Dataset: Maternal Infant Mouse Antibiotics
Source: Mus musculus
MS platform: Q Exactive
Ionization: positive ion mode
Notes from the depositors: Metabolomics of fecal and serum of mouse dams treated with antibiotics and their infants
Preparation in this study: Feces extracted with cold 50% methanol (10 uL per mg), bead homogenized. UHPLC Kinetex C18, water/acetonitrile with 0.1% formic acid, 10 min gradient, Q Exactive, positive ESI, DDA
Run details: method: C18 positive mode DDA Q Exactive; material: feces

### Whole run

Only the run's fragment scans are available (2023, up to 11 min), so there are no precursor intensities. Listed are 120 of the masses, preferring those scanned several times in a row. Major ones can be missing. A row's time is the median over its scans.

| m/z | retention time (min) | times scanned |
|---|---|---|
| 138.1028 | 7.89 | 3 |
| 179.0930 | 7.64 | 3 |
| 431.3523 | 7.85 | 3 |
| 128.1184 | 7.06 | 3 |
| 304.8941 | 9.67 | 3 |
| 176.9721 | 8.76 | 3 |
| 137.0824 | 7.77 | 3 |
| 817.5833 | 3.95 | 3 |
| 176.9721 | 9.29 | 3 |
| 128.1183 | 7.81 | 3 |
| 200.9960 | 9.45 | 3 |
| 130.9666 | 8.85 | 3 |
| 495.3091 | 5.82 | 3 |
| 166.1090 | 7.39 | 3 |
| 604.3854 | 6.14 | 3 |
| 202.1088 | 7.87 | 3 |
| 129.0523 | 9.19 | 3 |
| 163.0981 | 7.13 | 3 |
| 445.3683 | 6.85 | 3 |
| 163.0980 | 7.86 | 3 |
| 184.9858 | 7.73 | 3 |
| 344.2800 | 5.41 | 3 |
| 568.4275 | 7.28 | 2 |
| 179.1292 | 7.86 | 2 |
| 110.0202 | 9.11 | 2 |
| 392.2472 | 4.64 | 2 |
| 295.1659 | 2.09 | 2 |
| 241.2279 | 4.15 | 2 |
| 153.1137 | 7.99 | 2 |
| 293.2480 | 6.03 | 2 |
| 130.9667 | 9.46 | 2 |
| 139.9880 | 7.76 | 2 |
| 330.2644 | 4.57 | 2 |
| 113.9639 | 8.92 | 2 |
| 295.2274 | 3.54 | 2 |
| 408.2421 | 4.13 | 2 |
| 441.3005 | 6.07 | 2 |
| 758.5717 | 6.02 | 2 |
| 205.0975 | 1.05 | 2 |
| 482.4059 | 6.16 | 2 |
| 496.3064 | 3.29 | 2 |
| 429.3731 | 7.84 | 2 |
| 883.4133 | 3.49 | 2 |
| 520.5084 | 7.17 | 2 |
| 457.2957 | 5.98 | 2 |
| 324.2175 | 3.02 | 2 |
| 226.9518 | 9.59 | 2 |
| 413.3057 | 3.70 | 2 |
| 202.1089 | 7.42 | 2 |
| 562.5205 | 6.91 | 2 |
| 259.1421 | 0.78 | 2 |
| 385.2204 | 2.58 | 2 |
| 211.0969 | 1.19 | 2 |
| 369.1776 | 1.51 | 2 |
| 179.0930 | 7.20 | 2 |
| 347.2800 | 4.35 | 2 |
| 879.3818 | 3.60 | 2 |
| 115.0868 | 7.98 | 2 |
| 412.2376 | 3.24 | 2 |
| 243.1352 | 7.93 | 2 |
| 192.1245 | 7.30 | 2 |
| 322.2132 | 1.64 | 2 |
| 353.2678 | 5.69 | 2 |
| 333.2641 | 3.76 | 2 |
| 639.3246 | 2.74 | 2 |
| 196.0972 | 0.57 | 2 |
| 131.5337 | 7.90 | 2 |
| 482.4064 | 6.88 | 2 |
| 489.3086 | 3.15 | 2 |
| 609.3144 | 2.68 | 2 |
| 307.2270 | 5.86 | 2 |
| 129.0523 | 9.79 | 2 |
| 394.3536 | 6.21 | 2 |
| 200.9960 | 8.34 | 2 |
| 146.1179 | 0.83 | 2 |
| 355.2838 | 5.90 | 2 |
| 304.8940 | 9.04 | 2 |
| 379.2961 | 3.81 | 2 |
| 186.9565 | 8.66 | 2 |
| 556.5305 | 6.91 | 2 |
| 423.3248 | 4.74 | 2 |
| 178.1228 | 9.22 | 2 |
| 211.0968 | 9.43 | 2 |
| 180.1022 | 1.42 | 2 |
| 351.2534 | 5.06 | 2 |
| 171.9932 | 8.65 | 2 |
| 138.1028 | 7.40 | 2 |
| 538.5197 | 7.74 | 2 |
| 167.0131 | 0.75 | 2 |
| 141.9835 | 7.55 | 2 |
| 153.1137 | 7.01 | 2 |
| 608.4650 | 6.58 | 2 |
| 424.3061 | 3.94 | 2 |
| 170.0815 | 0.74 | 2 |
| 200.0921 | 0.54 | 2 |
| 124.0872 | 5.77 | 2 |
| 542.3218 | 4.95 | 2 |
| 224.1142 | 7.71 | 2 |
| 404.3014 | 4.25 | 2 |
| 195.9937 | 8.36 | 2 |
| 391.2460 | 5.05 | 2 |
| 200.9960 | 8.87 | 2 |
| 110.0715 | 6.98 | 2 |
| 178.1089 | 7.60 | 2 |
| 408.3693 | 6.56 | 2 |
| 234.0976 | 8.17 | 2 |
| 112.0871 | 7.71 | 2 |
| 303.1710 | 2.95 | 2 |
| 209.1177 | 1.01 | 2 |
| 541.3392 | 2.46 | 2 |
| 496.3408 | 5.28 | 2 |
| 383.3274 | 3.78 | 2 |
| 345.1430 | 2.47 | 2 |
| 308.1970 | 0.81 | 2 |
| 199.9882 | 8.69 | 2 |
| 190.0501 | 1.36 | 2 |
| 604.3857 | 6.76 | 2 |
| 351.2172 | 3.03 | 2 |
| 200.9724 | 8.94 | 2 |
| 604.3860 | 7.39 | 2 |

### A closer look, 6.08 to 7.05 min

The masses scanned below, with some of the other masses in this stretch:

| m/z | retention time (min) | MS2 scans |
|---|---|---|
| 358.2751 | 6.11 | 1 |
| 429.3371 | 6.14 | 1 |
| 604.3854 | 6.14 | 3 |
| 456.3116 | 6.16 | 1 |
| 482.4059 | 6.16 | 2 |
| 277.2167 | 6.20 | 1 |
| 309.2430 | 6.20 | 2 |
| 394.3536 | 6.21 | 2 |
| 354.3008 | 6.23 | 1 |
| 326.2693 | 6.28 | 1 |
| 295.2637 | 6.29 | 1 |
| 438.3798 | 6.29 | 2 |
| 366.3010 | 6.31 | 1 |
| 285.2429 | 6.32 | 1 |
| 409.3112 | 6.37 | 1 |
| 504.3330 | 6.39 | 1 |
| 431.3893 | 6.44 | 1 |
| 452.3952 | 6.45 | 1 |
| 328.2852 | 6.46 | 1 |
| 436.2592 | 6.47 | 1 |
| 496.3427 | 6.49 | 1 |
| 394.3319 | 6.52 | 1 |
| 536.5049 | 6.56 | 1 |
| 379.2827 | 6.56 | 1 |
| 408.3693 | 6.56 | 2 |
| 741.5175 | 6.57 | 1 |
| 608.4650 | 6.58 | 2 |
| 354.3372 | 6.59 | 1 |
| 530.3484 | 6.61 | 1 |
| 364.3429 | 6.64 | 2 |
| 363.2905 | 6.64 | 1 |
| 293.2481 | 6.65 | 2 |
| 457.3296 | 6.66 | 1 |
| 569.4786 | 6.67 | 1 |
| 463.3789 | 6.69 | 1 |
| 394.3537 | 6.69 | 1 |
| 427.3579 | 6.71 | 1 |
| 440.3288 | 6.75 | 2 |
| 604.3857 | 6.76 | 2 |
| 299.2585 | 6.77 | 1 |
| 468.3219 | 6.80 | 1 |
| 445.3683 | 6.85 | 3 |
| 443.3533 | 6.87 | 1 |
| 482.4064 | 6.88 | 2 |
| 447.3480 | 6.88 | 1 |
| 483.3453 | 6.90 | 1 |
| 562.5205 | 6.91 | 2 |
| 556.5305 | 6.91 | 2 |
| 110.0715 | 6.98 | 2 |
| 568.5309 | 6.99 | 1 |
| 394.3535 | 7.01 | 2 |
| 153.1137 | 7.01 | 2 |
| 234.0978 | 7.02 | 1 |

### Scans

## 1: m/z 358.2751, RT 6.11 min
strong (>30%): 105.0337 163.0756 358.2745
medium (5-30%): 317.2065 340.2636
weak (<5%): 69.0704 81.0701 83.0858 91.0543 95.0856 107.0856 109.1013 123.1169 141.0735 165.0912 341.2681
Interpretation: Formula C23H35NO2 ([M+H]+), rings plus double bonds: 7. No structure assigned.
Annotated peaks:
- 105.0337 C7H5O+
- 163.0756 C10H11O2+
- 340.2636 C23H34NO+
- 358.2745 C23H36NO2+ (precursor)

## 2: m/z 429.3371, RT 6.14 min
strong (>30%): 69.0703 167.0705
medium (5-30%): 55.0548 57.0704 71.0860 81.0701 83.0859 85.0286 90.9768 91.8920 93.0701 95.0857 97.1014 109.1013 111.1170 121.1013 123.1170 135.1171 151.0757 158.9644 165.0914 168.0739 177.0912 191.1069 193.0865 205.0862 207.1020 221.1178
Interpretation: Composition C28H45O3+; not identified further. Confidence 0.99.
Annotated peaks:
- 55.0548 C4H7+
- 57.0704 C4H9+
- 69.0703 C5H9+
- 71.0860 C5H11+
- 81.0701 C6H9+
- 83.0859 C6H11+
- 85.0286 C4H5O2+
- 93.0701 C7H9+
- 95.0857 C7H11+
- 97.1014 C7H13+
- 109.1013 C8H13+
- 111.1170 C8H15+
- 121.1013 C9H13+
- 123.1170 C9H15+
- 135.1171 C10H15+
- 151.0757 C9H11O2+
- 165.0914 C10H13O2+
- 167.0705 C9H11O3+
- 177.0912 C11H13O2+
- 191.1069 C12H15O2+
- 193.0865 C11H13O3+
- 205.0862 C12H13O3+
- 207.1020 C12H15O3+
- 221.1178 C13H17O3+

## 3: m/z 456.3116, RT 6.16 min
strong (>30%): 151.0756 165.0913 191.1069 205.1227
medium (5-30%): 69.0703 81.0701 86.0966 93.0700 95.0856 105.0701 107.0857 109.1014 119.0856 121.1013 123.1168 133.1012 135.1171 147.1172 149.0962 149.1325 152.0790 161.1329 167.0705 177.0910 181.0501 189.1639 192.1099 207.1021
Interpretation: Precursor ion composition C28H42NO4+; no structure assigned.
Annotated peaks:
- 69.0703 C5H9+
- 81.0701 C6H9+
- 86.0966 C5H12N+
- 93.0700 C7H9+
- 95.0856 C7H11+
- 105.0701 C8H9+
- 107.0857 C8H11+
- 109.1014 C8H13+
- 119.0856 C9H11+
- 121.1013 C9H13+
- 123.1168 C9H15+
- 133.1012 C10H13+
- 135.1171 C10H15+
- 147.1172 C11H15+
- 149.0962 C10H13O+
- 149.1325 C11H17+
- 151.0756 C9H11O2+
- 161.1329 C12H17+
- 165.0913 C10H13O2+
- 167.0705 C9H11O3+
- 177.0910 C11H13O2+
- 181.0501 C9H9O4+
- 189.1639 C14H21+
- 191.1069 C12H15O2+
- 205.1227 C13H17O2+
- 207.1021 C12H15O3+

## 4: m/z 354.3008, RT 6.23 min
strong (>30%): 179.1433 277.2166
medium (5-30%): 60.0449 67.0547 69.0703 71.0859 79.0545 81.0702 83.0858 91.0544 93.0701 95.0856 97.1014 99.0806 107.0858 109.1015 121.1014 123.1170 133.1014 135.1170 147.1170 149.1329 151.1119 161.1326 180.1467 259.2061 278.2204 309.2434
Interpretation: Composition C21H40NO3+; not identified further. Confidence 1.00.
Annotated peaks:
- 67.0547 C5H7+
- 69.0703 C5H9+
- 71.0859 C5H11+
- 79.0545 C6H7+
- 81.0702 C6H9+
- 83.0858 C6H11+
- 91.0544 C7H7+
- 93.0701 C7H9+
- 95.0856 C7H11+
- 97.1014 C7H13+
- 99.0806 C6H11O+
- 107.0858 C8H11+
- 109.1015 C8H13+
- 121.1014 C9H13+
- 123.1170 C9H15+
- 133.1014 C10H13+
- 135.1170 C10H15+
- 147.1170 C11H15+
- 149.1329 C11H17+
- 151.1119 C10H15O+
- 161.1326 C12H17+
- 179.1433 C12H19O+
- 259.2061 C18H27O+
- 277.2166 C18H29O2+
- 309.2434 C19H33O3+

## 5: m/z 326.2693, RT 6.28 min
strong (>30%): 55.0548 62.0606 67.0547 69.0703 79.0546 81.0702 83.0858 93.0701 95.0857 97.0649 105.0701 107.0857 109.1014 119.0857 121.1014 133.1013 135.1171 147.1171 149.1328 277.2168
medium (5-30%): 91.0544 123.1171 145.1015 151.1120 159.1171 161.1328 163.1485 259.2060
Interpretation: Composition C19H36NO3+; not identified further. Confidence 0.96.
Annotated peaks:
- 55.0548 C4H7+
- 62.0606 C2H8NO+
- 67.0547 C5H7+
- 69.0703 C5H9+
- 79.0546 C6H7+
- 81.0702 C6H9+
- 83.0858 C6H11+
- 91.0544 C7H7+
- 93.0701 C7H9+
- 95.0857 C7H11+
- 97.0649 C6H9O+
- 105.0701 C8H9+
- 107.0857 C8H11+
- 109.1014 C8H13+
- 119.0857 C9H11+
- 121.1014 C9H13+
- 123.1171 C9H15+
- 133.1013 C10H13+
- 135.1171 C10H15+
- 145.1015 C11H13+
- 147.1171 C11H15+
- 149.1328 C11H17+
- 151.1120 C10H15O+
- 159.1171 C12H15+
- 161.1328 C12H17+
- 163.1485 C12H19+
- 259.2060 C18H27O+
- 277.2168 C18H29O2+

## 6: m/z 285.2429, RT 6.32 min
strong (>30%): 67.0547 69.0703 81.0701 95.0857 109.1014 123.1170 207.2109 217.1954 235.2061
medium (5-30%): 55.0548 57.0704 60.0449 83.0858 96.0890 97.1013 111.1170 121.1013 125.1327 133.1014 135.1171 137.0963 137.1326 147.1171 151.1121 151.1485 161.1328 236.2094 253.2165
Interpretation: Composition C17H33O3+; not identified further. Confidence 1.00.
Annotated peaks:
- 55.0548 C4H7+
- 57.0704 C4H9+
- 67.0547 C5H7+
- 69.0703 C5H9+
- 81.0701 C6H9+
- 83.0858 C6H11+
- 95.0857 C7H11+
- 97.1013 C7H13+
- 109.1014 C8H13+
- 111.1170 C8H15+
- 121.1013 C9H13+
- 123.1170 C9H15+
- 125.1327 C9H17+
- 133.1014 C10H13+
- 135.1171 C10H15+
- 137.0963 C9H13O+
- 137.1326 C10H17+
- 147.1171 C11H15+
- 151.1121 C10H15O+
- 151.1485 C11H19+
- 207.2109 C15H27+
- 217.1954 C16H25+
- 235.2061 C16H27O+
- 253.2165 C16H29O2+

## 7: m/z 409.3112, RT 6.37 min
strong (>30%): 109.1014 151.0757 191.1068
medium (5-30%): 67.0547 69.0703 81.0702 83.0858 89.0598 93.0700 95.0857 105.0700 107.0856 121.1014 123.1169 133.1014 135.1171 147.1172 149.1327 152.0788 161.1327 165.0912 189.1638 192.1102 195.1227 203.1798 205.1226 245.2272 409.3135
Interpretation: Composition C28H41O2+; not identified further. Confidence 0.99.
Annotated peaks:
- 67.0547 C5H7+
- 69.0703 C5H9+
- 81.0702 C6H9+
- 83.0858 C6H11+
- 93.0700 C7H9+
- 95.0857 C7H11+
- 105.0700 C8H9+
- 107.0856 C8H11+
- 109.1014 C8H13+
- 121.1014 C9H13+
- 123.1169 C9H15+
- 133.1014 C10H13+
- 135.1171 C10H15+
- 147.1172 C11H15+
- 149.1327 C11H17+
- 151.0757 C9H11O2+
- 161.1327 C12H17+
- 165.0912 C10H13O2+
- 189.1638 C14H21+
- 191.1068 C12H15O2+
- 203.1798 C15H23+
- 205.1226 C13H17O2+
- 245.2272 C18H29+
- 409.3135 C28H41O2+ (precursor)

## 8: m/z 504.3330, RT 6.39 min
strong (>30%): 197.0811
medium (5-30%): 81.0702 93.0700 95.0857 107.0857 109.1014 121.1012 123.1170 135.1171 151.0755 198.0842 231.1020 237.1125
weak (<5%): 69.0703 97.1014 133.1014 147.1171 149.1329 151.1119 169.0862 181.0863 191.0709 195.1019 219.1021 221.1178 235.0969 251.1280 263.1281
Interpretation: Composition C29H46NO6+; not identified further. Confidence 0.92.
Annotated peaks:
- 81.0702 C6H9+
- 93.0700 C7H9+
- 95.0857 C7H11+
- 107.0857 C8H11+
- 109.1014 C8H13+
- 121.1012 C9H13+
- 123.1170 C9H15+
- 133.1014 C10H13+
- 135.1171 C10H15+
- 151.0755 C9H11O2+
- 151.1119 C10H15O+
- 181.0863 C10H13O3+
- 197.0811 C10H13O4+
- 231.1020 C14H15O3+
- 237.1125 C13H17O4+

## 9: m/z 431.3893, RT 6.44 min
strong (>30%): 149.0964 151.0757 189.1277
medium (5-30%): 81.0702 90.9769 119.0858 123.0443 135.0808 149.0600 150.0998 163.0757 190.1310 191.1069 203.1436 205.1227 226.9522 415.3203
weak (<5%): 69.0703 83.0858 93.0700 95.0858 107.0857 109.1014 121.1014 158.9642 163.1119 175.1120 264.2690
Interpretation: Composition C29H51O2+; not identified further. Confidence 0.96.
Annotated peaks:
- 69.0703 C5H9+
- 81.0702 C6H9+
- 83.0858 C6H11+
- 95.0858 C7H11+
- 109.1014 C8H13+
- 119.0858 C9H11+
- 123.0443 C7H7O2+
- 135.0808 C9H11O+
- 149.0600 C9H9O2+
- 149.0964 C10H13O+
- 151.0757 C9H11O2+
- 163.0757 C10H11O2+
- 189.1277 C13H17O+
- 191.1069 C12H15O2+
- 203.1436 C14H19O+
- 205.1227 C13H17O2+

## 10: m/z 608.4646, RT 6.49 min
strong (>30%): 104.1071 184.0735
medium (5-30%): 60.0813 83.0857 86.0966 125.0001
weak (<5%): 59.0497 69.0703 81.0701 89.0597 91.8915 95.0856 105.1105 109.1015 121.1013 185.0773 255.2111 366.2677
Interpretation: LPC 24:0, C32H66NO7P, [M+H]+; lysophosphatidylcholine by its class-specific fragments.
Annotated peaks:
- 60.0813 C3H10N+
- 83.0857 C6H11+
- 86.0966 C5H12N+
- 104.1071 C5H14NO+
- 125.0001 C2H6O4P+
- 184.0735 C5H15NO4P+

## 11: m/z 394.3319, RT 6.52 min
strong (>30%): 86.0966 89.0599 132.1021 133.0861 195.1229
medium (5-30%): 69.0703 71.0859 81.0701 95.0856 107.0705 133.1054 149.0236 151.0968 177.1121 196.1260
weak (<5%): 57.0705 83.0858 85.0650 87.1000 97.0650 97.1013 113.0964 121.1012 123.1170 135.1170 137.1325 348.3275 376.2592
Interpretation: Ion C24H44NO3+, likely [M+H]+ of C24H43NO3; structure open. Confidence 0.96.
Annotated peaks:
- 57.0705 C4H9+
- 69.0703 C5H9+
- 71.0859 C5H11+
- 81.0701 C6H9+
- 86.0966 C5H12N+
- 95.0856 C7H11+
- 107.0705 C4H11O3+
- 121.1012 C9H13+
- 123.1170 C9H15+
- 132.1021 C6H14NO2+

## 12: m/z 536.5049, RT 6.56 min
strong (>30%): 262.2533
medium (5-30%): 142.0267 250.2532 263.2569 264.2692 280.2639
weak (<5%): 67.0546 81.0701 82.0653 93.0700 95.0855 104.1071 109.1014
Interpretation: Ion C34H66NO3+, likely [M+H]+ of C34H65NO3; structure open. Confidence 0.96.
Annotated peaks:
- 82.0653 C5H8N+
- 95.0855 C7H11+
- 250.2532 C17H32N+
- 262.2533 C18H32N+
- 264.2692 C18H34N+
- 280.2639 C18H34NO+

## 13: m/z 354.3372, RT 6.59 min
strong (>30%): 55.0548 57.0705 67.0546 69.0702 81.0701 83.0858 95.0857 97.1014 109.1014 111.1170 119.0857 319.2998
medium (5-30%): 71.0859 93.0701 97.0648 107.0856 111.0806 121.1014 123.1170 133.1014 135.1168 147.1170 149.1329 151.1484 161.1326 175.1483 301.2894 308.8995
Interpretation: Composition C22H44NO2+; not identified further. Confidence 1.00.
Annotated peaks:
- 55.0548 C4H7+
- 57.0705 C4H9+
- 67.0546 C5H7+
- 69.0702 C5H9+
- 71.0859 C5H11+
- 81.0701 C6H9+
- 83.0858 C6H11+
- 93.0701 C7H9+
- 95.0857 C7H11+
- 97.0648 C6H9O+
- 97.1014 C7H13+
- 107.0856 C8H11+
- 109.1014 C8H13+
- 111.0806 C7H11O+
- 111.1170 C8H15+
- 119.0857 C9H11+
- 121.1014 C9H13+
- 123.1170 C9H15+
- 133.1014 C10H13+
- 135.1168 C10H15+
- 147.1170 C11H15+
- 149.1329 C11H17+
- 151.1484 C11H19+
- 161.1326 C12H17+
- 175.1483 C13H19+
- 301.2894 C22H37+
- 319.2998 C22H39O+

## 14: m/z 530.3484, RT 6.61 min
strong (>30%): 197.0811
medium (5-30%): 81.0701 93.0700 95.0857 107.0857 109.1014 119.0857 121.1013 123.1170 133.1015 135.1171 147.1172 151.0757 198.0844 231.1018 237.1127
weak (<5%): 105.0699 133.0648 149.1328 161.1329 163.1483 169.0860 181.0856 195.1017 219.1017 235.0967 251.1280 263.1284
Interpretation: Ion formula probably C31H48NO6+. Confidence 0.70.
Annotated peaks:
- 81.0701 C6H9+
- 93.0700 C7H9+
- 95.0857 C7H11+
- 107.0857 C8H11+
- 109.1014 C8H13+
- 119.0857 C9H11+
- 121.1013 C9H13+
- 123.1170 C9H15+
- 133.1015 C10H13+
- 135.1171 C10H15+
- 147.1172 C11H15+
- 149.1328 C11H17+
- 151.0757 C9H11O2+
- 163.1483 C12H19+
- 169.0860 C9H13O3+
- 197.0811 C10H13O4+
- 219.1017 C13H15O3+
- 231.1018 C14H15O3+
- 237.1127 C13H17O4+
- 263.1284 C15H19O4+

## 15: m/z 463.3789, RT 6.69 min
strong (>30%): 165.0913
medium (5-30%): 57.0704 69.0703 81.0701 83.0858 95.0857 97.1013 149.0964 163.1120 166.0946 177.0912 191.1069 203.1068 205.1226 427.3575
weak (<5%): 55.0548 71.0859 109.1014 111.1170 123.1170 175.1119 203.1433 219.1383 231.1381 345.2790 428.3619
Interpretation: [M+H]+ of C29H50O4; a weak lead is Cc1c(C)c2c(c(C)c1O)CCC(C)(CCCC(C)CCCC(C)(O)CCCC(C)(C)O)O2 or something close to it. Confidence 0.51.
Candidates for C29H50O4 [M+H]+, with the chance of each:
- Cc1c(C)c2c(c(C)c1O)CCC(C)(CCCC(C)CCCC(C)(O)CCCC(C)(C)O)O2, p=0.15
- Cc1c(C)c2c(c(C)c1O)CCC(C)(CCCC(C)CC(O)CC(C)CCCC(C)(C)O)O2, p=0.05
- none of these, p=0.80
Annotated peaks:
- 55.0548 C4H7+
- 57.0704 C4H9+
- 69.0703 C5H9+
- 81.0701 C6H9+
- 83.0858 C6H11+
- 95.0857 C7H11+
- 97.1013 C7H13+
- 111.1170 C8H15+
- 149.0964 C10H13O+
- 163.1120 C11H15O+
- 165.0913 C10H13O2+
- 177.0912 C11H13O2+
- 191.1069 C12H15O2+
- 203.1068 C13H15O2+
- 205.1226 C13H17O2+
- 427.3575 C29H47O2+

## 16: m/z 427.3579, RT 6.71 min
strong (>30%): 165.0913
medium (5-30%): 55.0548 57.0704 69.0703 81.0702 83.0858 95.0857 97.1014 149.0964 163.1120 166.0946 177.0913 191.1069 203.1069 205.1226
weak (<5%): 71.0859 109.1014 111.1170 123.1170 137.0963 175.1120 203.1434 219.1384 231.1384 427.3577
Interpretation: Comes out with scan 15, and together they fit one molecule, C29H50O4, as [M+H]+ there and [M+H-2H2O]+ here. The ion is then C29H47O2+.
Annotated peaks:
- 55.0548 C4H7+
- 57.0704 C4H9+
- 69.0703 C5H9+
- 81.0702 C6H9+
- 83.0858 C6H11+
- 95.0857 C7H11+
- 97.1014 C7H13+
- 109.1014 C8H13+
- 149.0964 C10H13O+
- 163.1120 C11H15O+
- 165.0913 C10H13O2+
- 177.0913 C11H13O2+
- 191.1069 C12H15O2+
- 203.1069 C13H15O2+
- 205.1226 C13H17O2+
- 427.3577 C29H47O2+ (precursor)

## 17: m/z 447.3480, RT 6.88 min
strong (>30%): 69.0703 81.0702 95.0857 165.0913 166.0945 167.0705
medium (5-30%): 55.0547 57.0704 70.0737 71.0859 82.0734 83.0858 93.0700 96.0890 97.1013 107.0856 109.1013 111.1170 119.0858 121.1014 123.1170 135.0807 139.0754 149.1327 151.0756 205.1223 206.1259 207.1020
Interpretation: Composition C28H47O4+; not identified further. Confidence 0.94.
Annotated peaks:
- 55.0547 C4H7+
- 57.0704 C4H9+
- 69.0703 C5H9+
- 71.0859 C5H11+
- 81.0702 C6H9+
- 83.0858 C6H11+
- 93.0700 C7H9+
- 95.0857 C7H11+
- 97.1013 C7H13+
- 107.0856 C8H11+
- 109.1013 C8H13+
- 111.1170 C8H15+
- 119.0858 C9H11+
- 121.1014 C9H13+
- 123.1170 C9H15+
- 135.0807 C9H11O+
- 139.0754 C8H11O2+
- 149.1327 C11H17+
- 151.0756 C9H11O2+
- 165.0913 C10H13O2+
- 167.0705 C9H11O3+
- 205.1223 C13H17O2+
- 207.1020 C12H15O3+

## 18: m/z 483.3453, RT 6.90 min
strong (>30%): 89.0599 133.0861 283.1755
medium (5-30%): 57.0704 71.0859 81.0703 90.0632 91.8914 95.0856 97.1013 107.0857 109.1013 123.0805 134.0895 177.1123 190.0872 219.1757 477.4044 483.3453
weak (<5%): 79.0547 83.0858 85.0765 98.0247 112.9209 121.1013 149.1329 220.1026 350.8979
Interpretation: Composition C29H48NaO4+; not identified further. This ion alone may not settle the call. Confidence 0.95.
Annotated peaks:
- 57.0704 C4H9+
- 71.0859 C5H11+
- 79.0547 C6H7+
- 81.0703 C6H9+
- 83.0858 C6H11+
- 95.0856 C7H11+
- 97.1013 C7H13+
- 107.0857 C8H11+
- 109.1013 C8H13+
- 121.1013 C9H13+
- 123.0805 C8H11O+
- 149.1329 C11H17+
- 219.1757 C15H23O+
- 483.3453 C29H48NaO4+ (precursor)

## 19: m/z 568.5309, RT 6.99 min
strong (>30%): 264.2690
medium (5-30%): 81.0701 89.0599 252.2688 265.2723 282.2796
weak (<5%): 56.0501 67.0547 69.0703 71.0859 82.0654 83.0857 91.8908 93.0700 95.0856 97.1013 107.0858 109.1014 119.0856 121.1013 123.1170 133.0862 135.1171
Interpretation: Ion C35H70NO4+, likely [M+H]+ of C35H69NO4; structure open. Confidence 0.94.
Candidates for C35H69NO4 [M+H]+, with the chance of each:
- CCCCCCCCCCCCCC=CC(O)C(CO)NC(=O)CCCCCCCCCCCCCCCOC, p=0.18
- none of these, p=0.82
Annotated peaks:
- 81.0701 C6H9+
- 95.0856 C7H11+
- 252.2688 C17H34N+
- 264.2690 C18H34N+
- 282.2796 C18H36NO+

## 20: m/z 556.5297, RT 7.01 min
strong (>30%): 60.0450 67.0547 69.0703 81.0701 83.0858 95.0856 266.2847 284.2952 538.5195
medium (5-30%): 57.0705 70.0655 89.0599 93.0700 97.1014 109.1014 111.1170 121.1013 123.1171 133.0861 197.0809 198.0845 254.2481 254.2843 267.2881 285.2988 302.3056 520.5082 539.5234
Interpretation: Ion C34H70NO4+, likely [M+H]+ of C34H69NO4; structure open. Confidence 0.96.
Annotated peaks:
- 57.0705 C4H9+
- 60.0450 C2H6NO+
- 67.0547 C5H7+
- 69.0703 C5H9+
- 70.0655 C4H8N+
- 81.0701 C6H9+
- 83.0858 C6H11+
- 93.0700 C7H9+
- 95.0856 C7H11+
- 97.1014 C7H13+
- 109.1014 C8H13+
- 111.1170 C8H15+
- 121.1013 C9H13+
- 123.1171 C9H15+
- 254.2481 C16H32NO+
- 254.2843 C17H36N+
- 266.2847 C18H36N+
- 284.2952 C18H38NO+
- 302.3056 C18H40NO2+
- 520.5082 C34H66NO2+
- 538.5195 C34H68NO3+

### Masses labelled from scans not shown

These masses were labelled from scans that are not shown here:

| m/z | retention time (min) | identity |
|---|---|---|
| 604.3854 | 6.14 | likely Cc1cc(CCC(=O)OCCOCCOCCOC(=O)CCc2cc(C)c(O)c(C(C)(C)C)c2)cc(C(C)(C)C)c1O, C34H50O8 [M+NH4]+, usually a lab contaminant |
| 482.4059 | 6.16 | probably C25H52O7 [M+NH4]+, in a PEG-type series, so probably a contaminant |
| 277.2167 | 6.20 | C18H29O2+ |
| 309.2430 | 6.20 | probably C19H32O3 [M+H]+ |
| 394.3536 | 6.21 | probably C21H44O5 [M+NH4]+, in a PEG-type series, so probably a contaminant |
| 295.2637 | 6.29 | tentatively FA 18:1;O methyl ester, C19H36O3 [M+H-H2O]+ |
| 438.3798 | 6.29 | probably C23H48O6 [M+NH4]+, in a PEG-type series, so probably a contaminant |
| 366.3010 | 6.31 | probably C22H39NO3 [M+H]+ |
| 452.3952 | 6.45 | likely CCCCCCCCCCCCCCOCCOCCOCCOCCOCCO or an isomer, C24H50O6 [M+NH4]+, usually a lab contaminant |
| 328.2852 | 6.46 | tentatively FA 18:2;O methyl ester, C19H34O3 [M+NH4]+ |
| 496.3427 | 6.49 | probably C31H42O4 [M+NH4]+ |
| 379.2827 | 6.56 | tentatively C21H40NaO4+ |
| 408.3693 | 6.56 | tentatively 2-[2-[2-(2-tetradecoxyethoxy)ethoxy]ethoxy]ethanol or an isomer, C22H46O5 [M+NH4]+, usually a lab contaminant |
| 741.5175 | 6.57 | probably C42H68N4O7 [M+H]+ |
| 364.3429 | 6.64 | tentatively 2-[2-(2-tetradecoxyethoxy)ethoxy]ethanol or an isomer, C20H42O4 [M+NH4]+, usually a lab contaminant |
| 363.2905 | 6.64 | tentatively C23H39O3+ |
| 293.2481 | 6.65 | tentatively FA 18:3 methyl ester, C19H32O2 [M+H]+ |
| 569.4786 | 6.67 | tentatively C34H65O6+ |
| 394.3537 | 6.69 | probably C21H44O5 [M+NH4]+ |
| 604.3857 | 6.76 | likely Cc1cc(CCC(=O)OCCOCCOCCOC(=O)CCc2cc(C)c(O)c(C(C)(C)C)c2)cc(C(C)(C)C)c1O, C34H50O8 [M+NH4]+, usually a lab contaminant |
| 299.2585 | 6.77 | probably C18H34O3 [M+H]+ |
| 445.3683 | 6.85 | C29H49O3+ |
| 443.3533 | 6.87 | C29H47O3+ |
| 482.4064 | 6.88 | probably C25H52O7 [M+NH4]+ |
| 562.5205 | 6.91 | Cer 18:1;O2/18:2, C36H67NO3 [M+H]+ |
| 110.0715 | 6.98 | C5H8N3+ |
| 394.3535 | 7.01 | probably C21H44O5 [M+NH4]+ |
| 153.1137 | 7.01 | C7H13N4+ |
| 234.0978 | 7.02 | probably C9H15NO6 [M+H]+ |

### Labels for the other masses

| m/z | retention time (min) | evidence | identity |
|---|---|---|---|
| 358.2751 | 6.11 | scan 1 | probably C23H35NO2 [M+H]+ |
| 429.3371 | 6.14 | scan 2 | C28H45O3+ |
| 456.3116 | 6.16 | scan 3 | C28H42NO4+ |
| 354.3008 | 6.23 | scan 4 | C21H40NO3+ |
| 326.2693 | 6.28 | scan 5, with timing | probably [M+NH4]+ of the molecule that gives 309.2430 (C19H32O3) |
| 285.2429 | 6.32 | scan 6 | C17H33O3+ |
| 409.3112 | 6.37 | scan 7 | C28H41O2+ |
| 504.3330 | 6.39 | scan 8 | C29H46NO6+ |
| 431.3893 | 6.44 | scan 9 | C29H51O2+ |
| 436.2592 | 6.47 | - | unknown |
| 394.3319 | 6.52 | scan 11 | probably C24H43NO3 [M+H]+ |
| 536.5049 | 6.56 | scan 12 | probably C34H65NO3 [M+H]+ |
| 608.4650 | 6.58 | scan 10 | LPC 24:0, C32H66NO7P [M+H]+ |
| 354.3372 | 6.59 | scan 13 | C22H44NO2+ |
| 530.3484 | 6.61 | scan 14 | tentatively C31H48NO6+ |
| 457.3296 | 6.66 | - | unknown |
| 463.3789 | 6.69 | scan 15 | tentatively Cc1c(C)c2c(c(C)c1O)CCC(C)(CCCC(C)CCCC(C)(O)CCCC(C)(C)O)O2 or an isomer, C29H50O4 [M+H]+ |
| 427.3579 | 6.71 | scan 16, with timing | probably [M+H-2H2O]+ of the molecule that gives 463.3789 (C29H50O4) |
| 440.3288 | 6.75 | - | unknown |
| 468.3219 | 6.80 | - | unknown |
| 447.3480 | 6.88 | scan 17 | C28H47O4+ |
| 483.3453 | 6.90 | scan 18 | probably C29H48NaO4+ |
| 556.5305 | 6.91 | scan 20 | probably C34H69NO4 [M+H]+ |
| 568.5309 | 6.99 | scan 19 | probably C35H69NO4 [M+H]+ |

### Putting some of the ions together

- At 6.20 min, 2 masses probably come from one molecule, C19H32O3: 309.2430 [M+H]+ and 326.2693 [M+NH4]+.
- At 6.69 min, 2 masses probably come from one molecule, tentatively Cc1c(C)c2c(c(C)c1O)CCC(C)(CCCC(C)CCCC(C)(O)CCCC(C)(C)O)O2 or an isomer (C29H50O4): 463.3789 [M+H]+ and 427.3579 [M+H-2H2O]+.